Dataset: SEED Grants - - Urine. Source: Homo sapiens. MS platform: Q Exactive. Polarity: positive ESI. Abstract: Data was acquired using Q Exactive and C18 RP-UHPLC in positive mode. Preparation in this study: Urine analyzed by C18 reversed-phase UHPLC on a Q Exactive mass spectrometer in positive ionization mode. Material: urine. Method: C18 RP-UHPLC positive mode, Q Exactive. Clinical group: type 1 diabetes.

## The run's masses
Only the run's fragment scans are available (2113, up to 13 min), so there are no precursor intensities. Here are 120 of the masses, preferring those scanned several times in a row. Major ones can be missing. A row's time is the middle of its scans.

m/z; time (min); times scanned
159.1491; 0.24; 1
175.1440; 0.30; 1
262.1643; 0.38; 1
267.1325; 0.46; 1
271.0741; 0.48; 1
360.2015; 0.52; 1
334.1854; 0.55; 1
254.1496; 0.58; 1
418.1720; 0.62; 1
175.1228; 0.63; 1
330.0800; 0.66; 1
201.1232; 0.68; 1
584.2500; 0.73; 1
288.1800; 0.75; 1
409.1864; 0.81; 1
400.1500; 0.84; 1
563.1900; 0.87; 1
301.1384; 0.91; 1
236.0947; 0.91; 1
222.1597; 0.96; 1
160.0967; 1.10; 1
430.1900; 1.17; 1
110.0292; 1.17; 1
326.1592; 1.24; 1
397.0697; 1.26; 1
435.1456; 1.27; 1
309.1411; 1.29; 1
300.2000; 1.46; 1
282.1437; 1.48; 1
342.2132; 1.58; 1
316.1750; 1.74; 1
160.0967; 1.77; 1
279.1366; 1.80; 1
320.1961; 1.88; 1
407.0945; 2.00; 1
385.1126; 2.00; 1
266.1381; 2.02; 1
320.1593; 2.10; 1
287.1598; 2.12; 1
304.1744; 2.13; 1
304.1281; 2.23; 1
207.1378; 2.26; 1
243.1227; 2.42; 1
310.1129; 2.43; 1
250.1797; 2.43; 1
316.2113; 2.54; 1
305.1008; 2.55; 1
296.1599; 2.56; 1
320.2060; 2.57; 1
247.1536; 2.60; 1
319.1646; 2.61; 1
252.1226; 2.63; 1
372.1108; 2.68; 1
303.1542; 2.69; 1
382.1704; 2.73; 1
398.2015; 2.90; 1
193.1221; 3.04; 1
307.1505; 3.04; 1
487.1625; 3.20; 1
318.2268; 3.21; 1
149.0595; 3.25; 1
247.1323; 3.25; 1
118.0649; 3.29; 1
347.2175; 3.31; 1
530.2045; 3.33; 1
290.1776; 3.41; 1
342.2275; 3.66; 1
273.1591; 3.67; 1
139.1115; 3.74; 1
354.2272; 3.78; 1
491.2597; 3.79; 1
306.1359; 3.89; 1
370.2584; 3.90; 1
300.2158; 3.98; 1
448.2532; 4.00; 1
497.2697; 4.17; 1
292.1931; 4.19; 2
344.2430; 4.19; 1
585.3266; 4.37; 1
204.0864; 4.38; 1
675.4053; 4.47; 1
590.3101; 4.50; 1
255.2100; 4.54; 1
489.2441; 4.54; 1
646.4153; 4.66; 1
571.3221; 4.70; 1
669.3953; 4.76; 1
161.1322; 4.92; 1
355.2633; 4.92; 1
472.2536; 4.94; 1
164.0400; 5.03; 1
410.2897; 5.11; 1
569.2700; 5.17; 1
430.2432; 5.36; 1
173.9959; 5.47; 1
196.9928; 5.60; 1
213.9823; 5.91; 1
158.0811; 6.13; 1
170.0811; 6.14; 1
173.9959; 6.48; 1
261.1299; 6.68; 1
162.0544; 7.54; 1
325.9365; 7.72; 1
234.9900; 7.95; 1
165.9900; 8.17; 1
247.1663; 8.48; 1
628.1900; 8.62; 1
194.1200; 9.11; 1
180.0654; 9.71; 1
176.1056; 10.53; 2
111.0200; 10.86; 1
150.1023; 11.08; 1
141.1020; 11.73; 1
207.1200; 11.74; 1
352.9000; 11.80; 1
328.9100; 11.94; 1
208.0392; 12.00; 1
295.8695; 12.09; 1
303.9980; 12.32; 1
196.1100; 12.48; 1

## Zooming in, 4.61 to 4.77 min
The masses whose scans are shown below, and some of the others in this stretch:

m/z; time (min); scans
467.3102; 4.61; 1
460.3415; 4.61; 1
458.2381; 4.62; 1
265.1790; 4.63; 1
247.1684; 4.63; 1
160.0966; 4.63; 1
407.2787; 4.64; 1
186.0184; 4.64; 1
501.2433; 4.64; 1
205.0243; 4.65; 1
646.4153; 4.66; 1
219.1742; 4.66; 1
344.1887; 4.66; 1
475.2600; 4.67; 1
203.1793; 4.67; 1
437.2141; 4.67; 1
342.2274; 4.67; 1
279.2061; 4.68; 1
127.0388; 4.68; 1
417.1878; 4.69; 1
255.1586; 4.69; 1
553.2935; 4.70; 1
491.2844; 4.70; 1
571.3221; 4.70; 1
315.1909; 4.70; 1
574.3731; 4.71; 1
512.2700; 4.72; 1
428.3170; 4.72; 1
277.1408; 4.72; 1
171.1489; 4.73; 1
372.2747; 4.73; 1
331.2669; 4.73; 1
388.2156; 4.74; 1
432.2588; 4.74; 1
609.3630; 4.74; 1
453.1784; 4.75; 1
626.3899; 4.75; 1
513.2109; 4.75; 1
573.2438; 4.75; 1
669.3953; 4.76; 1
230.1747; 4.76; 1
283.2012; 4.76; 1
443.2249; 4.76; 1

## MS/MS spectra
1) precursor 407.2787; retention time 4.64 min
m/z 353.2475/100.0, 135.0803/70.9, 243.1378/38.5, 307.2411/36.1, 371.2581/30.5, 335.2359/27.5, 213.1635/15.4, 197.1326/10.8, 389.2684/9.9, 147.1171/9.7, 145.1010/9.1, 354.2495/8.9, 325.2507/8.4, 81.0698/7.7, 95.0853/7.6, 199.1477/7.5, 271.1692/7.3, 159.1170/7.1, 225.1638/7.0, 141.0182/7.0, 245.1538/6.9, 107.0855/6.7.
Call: Tentative: 3-alpha-7-beta-12-keto (C24H38O5, [M+H]+), CC(CCC(=O)O)C1CCC2C3C(O)CC4CC(O)CCC4(C)C3CC(=O)C12C, or a close isomer. Class: Lipids and lipid-like molecules / Steroids and steroid derivatives.
Peak assignments:
81.0698 C6H9+
95.0853 C7H11+
107.0855 C8H11+
145.1010 C11H13+
147.1171 C11H15+
159.1170 C12H15+
197.1326 C15H17+
199.1477 C15H19+
213.1635 C16H21+
245.1538 C16H21O2+
307.2411 C23H31+
335.2359 C24H31O+
353.2475 C24H33O2+ (loss of 3 H2O)
371.2581 C24H35O3+ (loss of 2 H2O)
389.2684 C24H37O4+ (loss of H2O)

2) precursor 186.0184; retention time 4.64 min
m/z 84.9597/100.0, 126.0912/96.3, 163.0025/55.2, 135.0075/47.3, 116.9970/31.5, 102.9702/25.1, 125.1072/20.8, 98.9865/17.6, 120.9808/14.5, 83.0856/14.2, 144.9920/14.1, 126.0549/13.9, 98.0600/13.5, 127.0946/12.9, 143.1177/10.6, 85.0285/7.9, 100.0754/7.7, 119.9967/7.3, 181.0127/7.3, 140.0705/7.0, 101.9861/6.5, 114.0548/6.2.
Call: No annotation.

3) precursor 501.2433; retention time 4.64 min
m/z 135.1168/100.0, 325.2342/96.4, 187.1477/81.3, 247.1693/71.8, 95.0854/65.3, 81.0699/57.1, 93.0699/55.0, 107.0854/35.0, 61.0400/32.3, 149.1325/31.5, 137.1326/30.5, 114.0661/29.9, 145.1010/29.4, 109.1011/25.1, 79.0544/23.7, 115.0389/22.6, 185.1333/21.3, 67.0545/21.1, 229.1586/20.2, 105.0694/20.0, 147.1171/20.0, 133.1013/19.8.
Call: Ranked ion formulas (unconfirmed): C23H37N2O10+, score 0.51. If C23H37N2O10+: peaks explained: 247.1693 C16H23O2+, 229.1586 C16H21O+, 187.1477 C14H19+, 149.1325 C11H17+, 147.1171 C11H15+, 145.1010 C11H13+, 137.1326 C10H17+, 135.1168 C10H15+, 133.1013 C10H13+, 115.0389 C5H7O3+, 109.1011 C8H13+, 107.0854 C8H11+, 105.0694 C8H9+, 95.0854 C7H11+, 93.0699 C7H9+, 81.0699 C6H9+, 79.0544 C6H7+, 67.0545 C5H7+.

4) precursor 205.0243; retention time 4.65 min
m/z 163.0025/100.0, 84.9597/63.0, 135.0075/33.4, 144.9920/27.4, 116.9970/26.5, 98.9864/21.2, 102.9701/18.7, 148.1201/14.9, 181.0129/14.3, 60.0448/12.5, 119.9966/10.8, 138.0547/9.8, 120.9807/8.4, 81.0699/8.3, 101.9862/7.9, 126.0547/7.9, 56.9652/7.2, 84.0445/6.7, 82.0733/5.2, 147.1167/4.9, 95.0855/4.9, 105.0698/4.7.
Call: Likely calcium adduct ion: CaC3H9N4O4+.

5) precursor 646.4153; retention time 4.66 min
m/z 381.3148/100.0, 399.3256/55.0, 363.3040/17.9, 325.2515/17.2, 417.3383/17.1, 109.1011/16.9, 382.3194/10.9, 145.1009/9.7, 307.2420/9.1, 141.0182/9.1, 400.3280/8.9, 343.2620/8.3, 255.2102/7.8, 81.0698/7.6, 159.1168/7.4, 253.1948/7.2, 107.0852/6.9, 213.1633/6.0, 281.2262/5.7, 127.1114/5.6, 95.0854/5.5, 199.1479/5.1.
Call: Ion C33H60NO11+, likely [M+NH4]+ of C33H56O11; structure open.

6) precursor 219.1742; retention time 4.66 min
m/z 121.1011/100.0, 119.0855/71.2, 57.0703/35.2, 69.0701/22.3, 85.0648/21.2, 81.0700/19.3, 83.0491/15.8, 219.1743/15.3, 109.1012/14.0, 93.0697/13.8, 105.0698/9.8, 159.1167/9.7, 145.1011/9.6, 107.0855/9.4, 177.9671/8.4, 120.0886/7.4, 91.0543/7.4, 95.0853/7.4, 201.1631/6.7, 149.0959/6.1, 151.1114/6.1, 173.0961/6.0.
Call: Ion formula C15H23O+; adduct and structure open.
Peak assignments:
57.0703 C4H9+
69.0701 C5H9+
81.0700 C6H9+
83.0491 C5H7O+
85.0648 C5H9O+
91.0543 C7H7+
93.0697 C7H9+
95.0853 C7H11+
105.0698 C8H9+
107.0855 C8H11+
109.1012 C8H13+
119.0855 C9H11+
121.1011 C9H13+ (loss of C6H10O)
145.1011 C11H13+ (loss of C4H10O)
149.0959 C10H13O+ (loss of C5H10)
151.1114 C10H15O+ (loss of C5H8)
159.1167 C12H15+ (loss of C3H8O)
201.1631 C15H21+ (loss of H2O)
219.1743 precursor

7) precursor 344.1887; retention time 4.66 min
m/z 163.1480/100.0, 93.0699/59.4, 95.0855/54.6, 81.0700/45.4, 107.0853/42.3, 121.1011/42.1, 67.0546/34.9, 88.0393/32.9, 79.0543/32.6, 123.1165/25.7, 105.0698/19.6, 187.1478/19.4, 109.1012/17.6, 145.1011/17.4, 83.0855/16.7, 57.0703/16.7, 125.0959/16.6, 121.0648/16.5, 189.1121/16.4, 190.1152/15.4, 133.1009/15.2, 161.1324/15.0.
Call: Ion C17H30NO4S+, likely [M+H]+ of C17H29NO4S; structure open.
Peak assignments:
57.0703 C4H9+
67.0546 C5H7+
79.0543 C6H7+
81.0700 C6H9+
83.0855 C6H11+
88.0393 C3H6NO2+
93.0699 C7H9+
95.0855 C7H11+
105.0698 C8H9+
107.0853 C8H11+
109.1012 C8H13+
121.0648 C8H9O+
121.1011 C9H13+
123.1165 C9H15+
125.0959 C8H13O+
133.1009 C10H13+
145.1011 C11H13+
161.1324 C12H17+
163.1480 C12H19+
187.1478 C14H19+
189.1121 C9H17O4+

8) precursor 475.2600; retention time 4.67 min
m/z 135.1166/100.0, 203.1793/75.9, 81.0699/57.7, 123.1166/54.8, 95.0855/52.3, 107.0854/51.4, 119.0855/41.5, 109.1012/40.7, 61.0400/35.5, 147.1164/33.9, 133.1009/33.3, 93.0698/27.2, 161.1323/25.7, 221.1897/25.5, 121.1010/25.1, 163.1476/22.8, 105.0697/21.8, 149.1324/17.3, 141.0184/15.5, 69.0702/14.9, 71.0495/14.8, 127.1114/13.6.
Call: By mass alone: 163.1476 C12H19+, 161.1323 C12H17+, 149.1324 C11H17+, 147.1164 C11H15+, 141.0184 C6H5O4+, 135.1166 C10H15+, 133.1009 C10H13+, 127.1114 C8H15O+, 123.1166 C9H15+, 121.1010 C9H13+, 119.0855 C9H11+, 109.1012 C8H13+, 107.0854 C8H11+, 105.0697 C8H9+, 95.0855 C7H11+, 93.0698 C7H9+, 81.0699 C6H9+, 71.0495 C4H7O+, 69.0702 C5H9+.

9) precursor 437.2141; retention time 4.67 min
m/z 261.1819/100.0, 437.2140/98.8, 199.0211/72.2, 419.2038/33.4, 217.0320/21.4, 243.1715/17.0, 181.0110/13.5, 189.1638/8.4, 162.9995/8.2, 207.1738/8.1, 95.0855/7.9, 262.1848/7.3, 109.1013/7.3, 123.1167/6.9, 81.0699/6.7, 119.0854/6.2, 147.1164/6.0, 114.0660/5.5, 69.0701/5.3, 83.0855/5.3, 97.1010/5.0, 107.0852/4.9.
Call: Ion C21H34NaO8+, likely [M+Na]+ of C21H34O8; structure open.
Peak assignments:
69.0701 C5H9+
81.0699 C6H9+
83.0855 C6H11+
95.0855 C7H11+
97.1010 C7H13+
107.0852 C8H11+
109.1013 C8H13+
119.0854 C9H11+
123.1167 C9H15+
147.1164 C11H15+
162.9995 C6H4NaO4+
181.0110 C6H6NaO5+
189.1638 C14H21+
199.0211 C6H8NaO6+
207.1738 C14H23O+
217.0320 C6H10NaO7+
243.1715 C15H24NaO+
261.1819 C15H26NaO2+
419.2038 C21H32NaO7+ (loss of H2O)
437.2140 precursor

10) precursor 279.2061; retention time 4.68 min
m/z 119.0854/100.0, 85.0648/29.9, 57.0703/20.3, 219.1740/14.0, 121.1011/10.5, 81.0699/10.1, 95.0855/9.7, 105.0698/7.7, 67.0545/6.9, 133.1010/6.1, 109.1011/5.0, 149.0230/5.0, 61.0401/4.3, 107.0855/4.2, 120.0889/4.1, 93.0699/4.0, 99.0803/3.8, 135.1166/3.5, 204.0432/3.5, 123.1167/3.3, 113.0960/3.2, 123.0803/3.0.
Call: By mass alone: 133.1010 C10H13+, 121.1011 C9H13+, 119.0854 C9H11+, 109.1011 C8H13+, 105.0698 C8H9+, 95.0855 C7H11+, 85.0648 C5H9O+, 81.0699 C6H9+, 67.0545 C5H7+, 57.0703 C4H9+.

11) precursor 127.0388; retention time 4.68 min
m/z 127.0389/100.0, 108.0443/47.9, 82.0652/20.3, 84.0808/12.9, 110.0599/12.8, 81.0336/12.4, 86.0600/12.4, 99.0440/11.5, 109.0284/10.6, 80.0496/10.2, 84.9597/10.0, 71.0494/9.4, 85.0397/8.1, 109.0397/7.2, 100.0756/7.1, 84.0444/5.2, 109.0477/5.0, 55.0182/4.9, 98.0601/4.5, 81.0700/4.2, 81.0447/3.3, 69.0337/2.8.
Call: Losses from the precursor: H2O to 109.0284, CO to 99.0440, CH2O2 to 81.0336. By mass alone: 109.0284 C6H5O2+, 99.0440 C5H7O2+, 85.0397 C3H5N2O+, 81.0447 C4H5N2+, 81.0336 C5H5O+, 71.0494 C4H7O+, 69.0337 C4H5O+, 55.0182 C3H3O+.

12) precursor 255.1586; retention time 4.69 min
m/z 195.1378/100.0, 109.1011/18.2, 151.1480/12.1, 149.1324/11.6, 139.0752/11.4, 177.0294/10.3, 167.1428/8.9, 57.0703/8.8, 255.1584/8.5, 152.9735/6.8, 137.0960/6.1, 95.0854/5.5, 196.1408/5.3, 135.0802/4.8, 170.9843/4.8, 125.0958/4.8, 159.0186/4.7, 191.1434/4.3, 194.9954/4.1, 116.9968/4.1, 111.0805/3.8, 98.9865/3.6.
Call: Ion C14H23O4+, likely [M+H]+ of C14H22O4; structure open.
Peak assignments:
57.0703 C4H9+
95.0854 C7H11+
109.1011 C8H13+
125.0958 C8H13O+
135.0802 C9H11O+
137.0960 C9H13O+
139.0752 C8H11O2+
149.1324 C11H17+
151.1480 C11H19+
167.1428 C11H19O+ (loss of C3H4O3)
191.1434 C13H19O+ (loss of CH2O2 + H2O)
195.1378 C12H19O2+ (loss of C2H4O2)
255.1584 precursor

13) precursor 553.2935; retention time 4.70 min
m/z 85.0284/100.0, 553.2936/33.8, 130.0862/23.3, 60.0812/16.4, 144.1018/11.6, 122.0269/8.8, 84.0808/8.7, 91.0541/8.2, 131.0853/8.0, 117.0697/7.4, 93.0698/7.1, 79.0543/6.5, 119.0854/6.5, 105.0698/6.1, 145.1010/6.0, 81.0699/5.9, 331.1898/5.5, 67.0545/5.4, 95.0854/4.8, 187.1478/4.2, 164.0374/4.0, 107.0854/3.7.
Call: By mass alone: 145.1010 C11H13+, 144.1018 C7H14NO2+, 131.0853 C10H11+, 130.0862 C6H12NO2+, 119.0854 C9H11+, 117.0697 C9H9+, 105.0698 C8H9+, 93.0698 C7H9+, 91.0541 C7H7+, 85.0284 C4H5O2+, 84.0808 C5H10N+, 81.0699 C6H9+, 79.0543 C6H7+, 67.0545 C5H7+, 60.0812 C3H10N+. Ranked ion formulas (unconfirmed): C28H45N2O7S+, score 0.49.

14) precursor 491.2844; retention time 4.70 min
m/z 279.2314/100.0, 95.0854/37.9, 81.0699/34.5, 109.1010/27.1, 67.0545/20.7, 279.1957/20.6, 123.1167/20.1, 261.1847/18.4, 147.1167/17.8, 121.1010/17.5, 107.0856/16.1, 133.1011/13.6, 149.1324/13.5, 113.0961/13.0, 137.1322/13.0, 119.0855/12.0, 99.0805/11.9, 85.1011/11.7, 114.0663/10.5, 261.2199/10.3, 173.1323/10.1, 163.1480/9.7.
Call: Ion C24H43O10+, likely [M+H]+ of C24H42O10; structure open. Class: Fatty Acyls.
Chance of each structure for C24H42O10 [M+H]+:
12-Hydroxy-13-O-glucuronoside-octadec-9Z-enoate, CCCCCC(O)C(CC=CCCCCCCCC(=O)O)OC1OC(C(=O)O)C(O)C(O)C1O: 0.10
12-O-Glucuronoside-13-hydroxyoctadec-9Z-enoate, CCCCCC(OC1OC(C(=O)O)C(O)C(O)C1O)C(O)CC=CCCCCCCCC(=O)O: 0.08
9-Hydroxy-10-O-glucuronoside-12Z-octadecenoate, CCCCCC=CCC(OC1OC(C(=O)O)C(O)C(O)C1O)C(O)CCCCCCCC(=O)O: 0.07
10-Hydroxy-octadec-12Z-enoate-9-glucuronide, CCCCCC=CCC(O)C(CCCCCCCC(=O)O)OC1OC(C(=O)O)C(O)C(O)C1O: 0.03
other: 0.72
Peak assignments:
67.0545 C5H7+
81.0699 C6H9+
85.1011 C6H13+
95.0854 C7H11+
99.0805 C6H11O+
107.0856 C8H11+
109.1010 C8H13+
113.0961 C7H13O+
119.0855 C9H11+
121.1010 C9H13+
123.1167 C9H15+
133.1011 C10H13+
137.1322 C10H17+
147.1167 C11H15+
149.1324 C11H17+
163.1480 C12H19+
173.1323 C13H17+
261.1847 C17H25O2+
279.1957 C17H27O3+
279.2314 C18H31O2+

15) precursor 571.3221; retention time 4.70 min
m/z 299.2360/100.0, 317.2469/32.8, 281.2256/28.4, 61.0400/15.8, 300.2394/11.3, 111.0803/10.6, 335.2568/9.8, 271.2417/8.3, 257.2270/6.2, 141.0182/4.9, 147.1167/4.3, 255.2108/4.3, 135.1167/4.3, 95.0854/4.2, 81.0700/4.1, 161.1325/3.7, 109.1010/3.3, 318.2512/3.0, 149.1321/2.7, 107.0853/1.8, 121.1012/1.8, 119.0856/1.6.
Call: By mass alone: 111.0803 C7H11O+. Ranked ion formulas (unconfirmed): C28H47N2O10+, score 0.40.

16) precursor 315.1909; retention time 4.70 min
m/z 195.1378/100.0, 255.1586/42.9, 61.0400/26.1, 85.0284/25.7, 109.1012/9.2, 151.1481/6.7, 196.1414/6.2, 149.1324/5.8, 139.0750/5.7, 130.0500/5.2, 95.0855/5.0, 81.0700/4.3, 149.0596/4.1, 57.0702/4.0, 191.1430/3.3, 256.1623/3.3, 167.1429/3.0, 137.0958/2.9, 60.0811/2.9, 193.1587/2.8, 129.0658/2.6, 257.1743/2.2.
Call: Ranked ion formulas (unconfirmed): C15H27N2O5+, score 0.66. Top candidate: [M+H]+ of C15H26N2O5. If C15H27N2O5+: assigned product ions: 255.1586 C14H23O4+, 195.1378 C12H19O2+, 151.1481 C11H19+, 149.1324 C11H17+, 149.0596 C9H9O2+, 139.0750 C8H11O2+, 130.0500 C5H8NO3+, 109.1012 C8H13+, 95.0855 C7H11+, 85.0284 C4H5O2+, 81.0700 C6H9+.

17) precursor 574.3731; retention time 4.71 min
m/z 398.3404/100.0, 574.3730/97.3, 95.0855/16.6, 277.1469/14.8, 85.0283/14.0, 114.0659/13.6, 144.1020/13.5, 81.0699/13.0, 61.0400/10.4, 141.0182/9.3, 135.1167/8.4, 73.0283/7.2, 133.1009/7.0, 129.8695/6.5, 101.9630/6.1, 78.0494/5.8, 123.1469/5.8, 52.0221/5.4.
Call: Best ion formula, uncertain: C33H52NO7+.
Peak assignments:
73.0283 C3H5O2+
81.0699 C6H9+
85.0283 C4H5O2+
95.0855 C7H11+
133.1009 C10H13+
135.1167 C10H15+
141.0182 C6H5O4+
144.1020 C7H14NO2+
277.1469 C19H19NO+•
398.3404 C27H44NO+
574.3730 precursor

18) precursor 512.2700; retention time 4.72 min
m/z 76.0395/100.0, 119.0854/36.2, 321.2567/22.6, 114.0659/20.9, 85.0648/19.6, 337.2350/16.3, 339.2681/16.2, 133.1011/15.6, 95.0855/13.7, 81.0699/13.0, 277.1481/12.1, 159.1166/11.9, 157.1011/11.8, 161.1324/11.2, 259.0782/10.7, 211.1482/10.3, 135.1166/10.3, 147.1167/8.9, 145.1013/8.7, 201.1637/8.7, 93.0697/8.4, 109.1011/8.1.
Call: Best ion formula, uncertain: C26H42NO7S+. Class: Steroids and steroid derivatives.
Chance of each structure:
CC(CCC(=O)NCC(=O)O)C1CCC2C3CC=C4CC(OS(=O)(=O)O)CCC4(C)C3CCC12C as [M+H]+: 0.27
CC(CCC(=O)NCC(=O)O)C1CCC2C3C(O)CC4CC(OS(=O)(=O)O)CCC4(C)C3CCC12C as [M+H-H2O]+: 0.05
other: 0.68
Peak assignments:
76.0395 C2H6NO2+
81.0699 C6H9+
85.0648 C5H9O+
93.0697 C7H9+
95.0855 C7H11+
109.1011 C8H13+
119.0854 C9H11+
133.1011 C10H13+
135.1166 C10H15+
145.1013 C11H13+
147.1167 C11H15+
157.1011 C12H13+
159.1166 C12H15+
161.1324 C12H17+
201.1637 C15H21+
211.1482 C16H19+
259.0782 C15H15O2S+
277.1481 C16H23NOS+•
321.2567 C24H33+
339.2681 C24H35O+

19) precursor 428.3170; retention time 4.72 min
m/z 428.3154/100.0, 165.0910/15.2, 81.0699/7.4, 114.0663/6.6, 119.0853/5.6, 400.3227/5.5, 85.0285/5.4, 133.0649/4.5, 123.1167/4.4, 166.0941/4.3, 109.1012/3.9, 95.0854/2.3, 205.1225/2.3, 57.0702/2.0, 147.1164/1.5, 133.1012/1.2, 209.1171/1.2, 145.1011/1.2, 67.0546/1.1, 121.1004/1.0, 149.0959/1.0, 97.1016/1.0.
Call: Losses from the precursor: CO to 400.3227. By mass alone: 149.0959 C10H13O+, 147.1164 C11H15+, 145.1011 C11H13+, 133.1012 C10H13+, 123.1167 C9H15+, 121.1004 C9H13+, 119.0853 C9H11+, 114.0663 C4H8N3O+, 109.1012 C8H13+, 97.1016 C7H13+, 95.0854 C7H11+, 85.0285 C4H5O2+, 81.0699 C6H9+, 67.0546 C5H7+, 57.0702 C4H9+.

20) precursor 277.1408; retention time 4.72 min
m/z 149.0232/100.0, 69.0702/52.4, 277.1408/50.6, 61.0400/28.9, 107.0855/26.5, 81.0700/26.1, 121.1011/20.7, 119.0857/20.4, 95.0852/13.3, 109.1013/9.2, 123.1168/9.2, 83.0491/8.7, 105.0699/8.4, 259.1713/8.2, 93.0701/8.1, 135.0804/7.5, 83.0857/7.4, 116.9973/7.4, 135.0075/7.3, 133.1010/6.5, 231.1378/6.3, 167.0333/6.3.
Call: Appears at about the same time as scan 12, and together they fit one molecule, C14H22O4, as [M+H]+ there and [M+Na]+ here. So this ion is probably C14H22NaO4+.
Peak assignments:
69.0702 C5H9+
81.0700 C6H9+
83.0491 C5H7O+
83.0857 C6H11+
93.0701 C7H9+
95.0852 C7H11+
105.0699 C8H9+
107.0855 C8H11+
109.1013 C8H13+
119.0857 C9H11+
121.1011 C9H13+
123.1168 C9H15+
133.1010 C10H13+
135.0804 C9H11O+
277.1408 precursor

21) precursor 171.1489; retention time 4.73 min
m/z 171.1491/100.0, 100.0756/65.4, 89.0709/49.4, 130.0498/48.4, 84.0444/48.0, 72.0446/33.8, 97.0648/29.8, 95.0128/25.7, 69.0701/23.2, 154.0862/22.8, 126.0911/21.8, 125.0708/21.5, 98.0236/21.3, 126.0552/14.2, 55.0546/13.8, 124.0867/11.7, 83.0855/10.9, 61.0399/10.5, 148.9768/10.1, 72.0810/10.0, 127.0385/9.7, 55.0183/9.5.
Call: Ion C9H19N2O+, likely [M+H]+ of C9H18N2O; structure open.
Chance of each structure for C9H18N2O [M+H]+:
3-Cyclohexyl-1,1-dimethylurea, CN(C)C(=O)NC1CCCCC1: 0.12
other: 0.88
Peak assignments:
55.0183 C3H3O+
55.0546 C4H7+
69.0701 C5H9+
72.0446 C3H6NO+ (loss of C6H13N)
72.0810 C4H10N+ (loss of C5H9NO)
83.0855 C6H11+ (loss of C3H8N2O)
84.0444 C4H6NO+ (loss of C5H13N)
89.0709 C3H9N2O+ (loss of C6H10)
97.0648 C6H9O+ (loss of C3H10N2)
100.0756 C5H10NO+ (loss of C4H9N)
126.0911 C7H12NO+ (loss of C2H7N)
171.1491 precursor

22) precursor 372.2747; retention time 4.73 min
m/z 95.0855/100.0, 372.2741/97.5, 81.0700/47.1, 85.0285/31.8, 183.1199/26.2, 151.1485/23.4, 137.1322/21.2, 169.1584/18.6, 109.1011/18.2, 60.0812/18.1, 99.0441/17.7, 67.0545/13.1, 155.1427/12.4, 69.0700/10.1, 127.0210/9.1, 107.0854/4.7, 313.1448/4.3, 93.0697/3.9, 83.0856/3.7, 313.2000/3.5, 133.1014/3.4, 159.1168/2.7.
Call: Best ion formula, uncertain: C20H38NO5+.
Peak assignments:
60.0812 C3H10N+
67.0545 C5H7+
69.0700 C5H9+
81.0700 C6H9+
85.0285 C4H5O2+
95.0855 C7H11+
99.0441 C5H7O2+
107.0854 C8H11+
109.1011 C8H13+
137.1322 C10H17+
151.1485 C11H19+
155.1427 C10H19O+
169.1584 C11H21O+
372.2741 precursor

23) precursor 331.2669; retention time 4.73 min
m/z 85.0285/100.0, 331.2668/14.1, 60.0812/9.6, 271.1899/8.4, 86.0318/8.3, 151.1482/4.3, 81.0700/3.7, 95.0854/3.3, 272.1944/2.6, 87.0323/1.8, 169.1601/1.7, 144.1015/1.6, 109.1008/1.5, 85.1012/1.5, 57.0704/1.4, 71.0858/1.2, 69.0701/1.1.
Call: Ion formula C18H36NO4+; adduct and structure open. Class: Fatty Acyls. The selected precursor is its M+1 isotope peak.

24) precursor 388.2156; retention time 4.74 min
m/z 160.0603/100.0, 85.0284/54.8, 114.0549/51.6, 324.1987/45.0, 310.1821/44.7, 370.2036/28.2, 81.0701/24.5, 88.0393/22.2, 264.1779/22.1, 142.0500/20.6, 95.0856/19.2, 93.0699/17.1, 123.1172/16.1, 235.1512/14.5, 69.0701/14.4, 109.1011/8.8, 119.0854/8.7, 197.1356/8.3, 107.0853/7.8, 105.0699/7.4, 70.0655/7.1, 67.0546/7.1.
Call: Losses from the precursor: CH2O2 + H2O to 324.1987. Ranked ion formulas (unconfirmed): C19H34NO5S+, score 0.77. Top candidate: [M+H]+ of C19H33NO5S. If C19H34NO5S+: fragment formulas: 370.2036 C19H32NO4S+, 324.1987 C18H30NO2S+, 310.1821 C17H28NO2S+, 264.1779 C16H26NS+, 235.1512 C15H23S+, 197.1356 C12H21S+, 160.0603 C6H10NO4+, 142.0500 C6H8NO3+, 123.1172 C9H15+, 119.0854 C9H11+, 114.0549 C5H8NO2+, 109.1011 C8H13+, 107.0853 C8H11+, 105.0699 C8H9+, 95.0856 C7H11+, 93.0699 C7H9+, 88.0393 C3H6NO2+, 85.0284 C4H5O2+, 81.0701 C6H9+, 70.0655 C4H8N+, 69.0701 C5H9+, 67.0546 C5H7+.

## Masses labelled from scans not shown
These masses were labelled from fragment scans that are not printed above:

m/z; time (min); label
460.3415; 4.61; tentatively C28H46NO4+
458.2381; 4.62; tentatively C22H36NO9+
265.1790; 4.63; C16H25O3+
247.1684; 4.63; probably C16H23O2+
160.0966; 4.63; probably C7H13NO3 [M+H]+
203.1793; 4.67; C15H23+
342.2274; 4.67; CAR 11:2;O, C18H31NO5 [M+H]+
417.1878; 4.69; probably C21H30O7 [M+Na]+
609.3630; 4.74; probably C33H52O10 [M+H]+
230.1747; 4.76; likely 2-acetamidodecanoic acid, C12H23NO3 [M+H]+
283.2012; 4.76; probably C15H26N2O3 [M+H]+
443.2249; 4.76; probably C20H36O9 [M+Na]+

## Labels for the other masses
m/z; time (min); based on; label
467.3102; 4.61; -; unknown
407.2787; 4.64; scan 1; tentatively 3-alpha-7-beta-12-keto or an isomer, C24H38O5 [M+H]+
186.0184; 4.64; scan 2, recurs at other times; unknown (perhaps background, or a peak's tail)
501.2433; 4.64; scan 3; unknown
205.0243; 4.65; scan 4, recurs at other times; probably a calcium adduct ion (perhaps background, or a peak's tail)
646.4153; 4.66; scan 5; probably C33H56O11 [M+NH4]+
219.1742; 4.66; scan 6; C15H23O+
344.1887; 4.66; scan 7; probably C17H29NO4S [M+H]+
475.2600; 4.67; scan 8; unknown
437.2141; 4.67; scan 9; probably C21H34O8 [M+Na]+
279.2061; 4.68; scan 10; unknown
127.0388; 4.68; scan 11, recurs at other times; unknown (perhaps background, or a peak's tail)
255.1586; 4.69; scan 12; probably C14H22O4 [M+H]+
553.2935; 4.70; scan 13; unknown
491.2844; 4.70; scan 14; probably C24H42O10 [M+H]+
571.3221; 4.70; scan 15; unknown
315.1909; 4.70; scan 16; unknown
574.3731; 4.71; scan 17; tentatively C33H52NO7+
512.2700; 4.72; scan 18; tentatively C26H42NO7S+
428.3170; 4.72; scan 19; unknown
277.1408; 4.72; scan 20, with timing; probably [M+Na]+ of the molecule that gives 255.1586 (C14H22O4)
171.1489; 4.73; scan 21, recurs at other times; probably C9H18N2O [M+H]+ (perhaps background, or a peak's tail)
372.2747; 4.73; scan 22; tentatively C20H38NO5+
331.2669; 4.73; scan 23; perhaps an isotope peak of C18H36NO4+
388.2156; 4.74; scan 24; unknown
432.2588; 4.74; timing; probably [M+NH4]+ of the molecule that gives 437.2141 (C21H34O8)
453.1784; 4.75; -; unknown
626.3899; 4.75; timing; probably [M+NH4]+ of the molecule that gives 609.3630 (C33H52O10)
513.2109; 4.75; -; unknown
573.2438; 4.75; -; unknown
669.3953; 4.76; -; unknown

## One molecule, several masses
- At 4.67 min, 2 masses probably come from one molecule, C21H34O8: 437.2141 [M+Na]+ and 432.2588 [M+NH4]+.
- At 4.69 min, 2 masses probably come from one molecule, C14H22O4: 255.1586 [M+H]+ and 277.1408 [M+Na]+.
- At 4.74 min, 2 masses probably come from one molecule, C33H52O10: 609.3630 [M+H]+ and 626.3899 [M+NH4]+.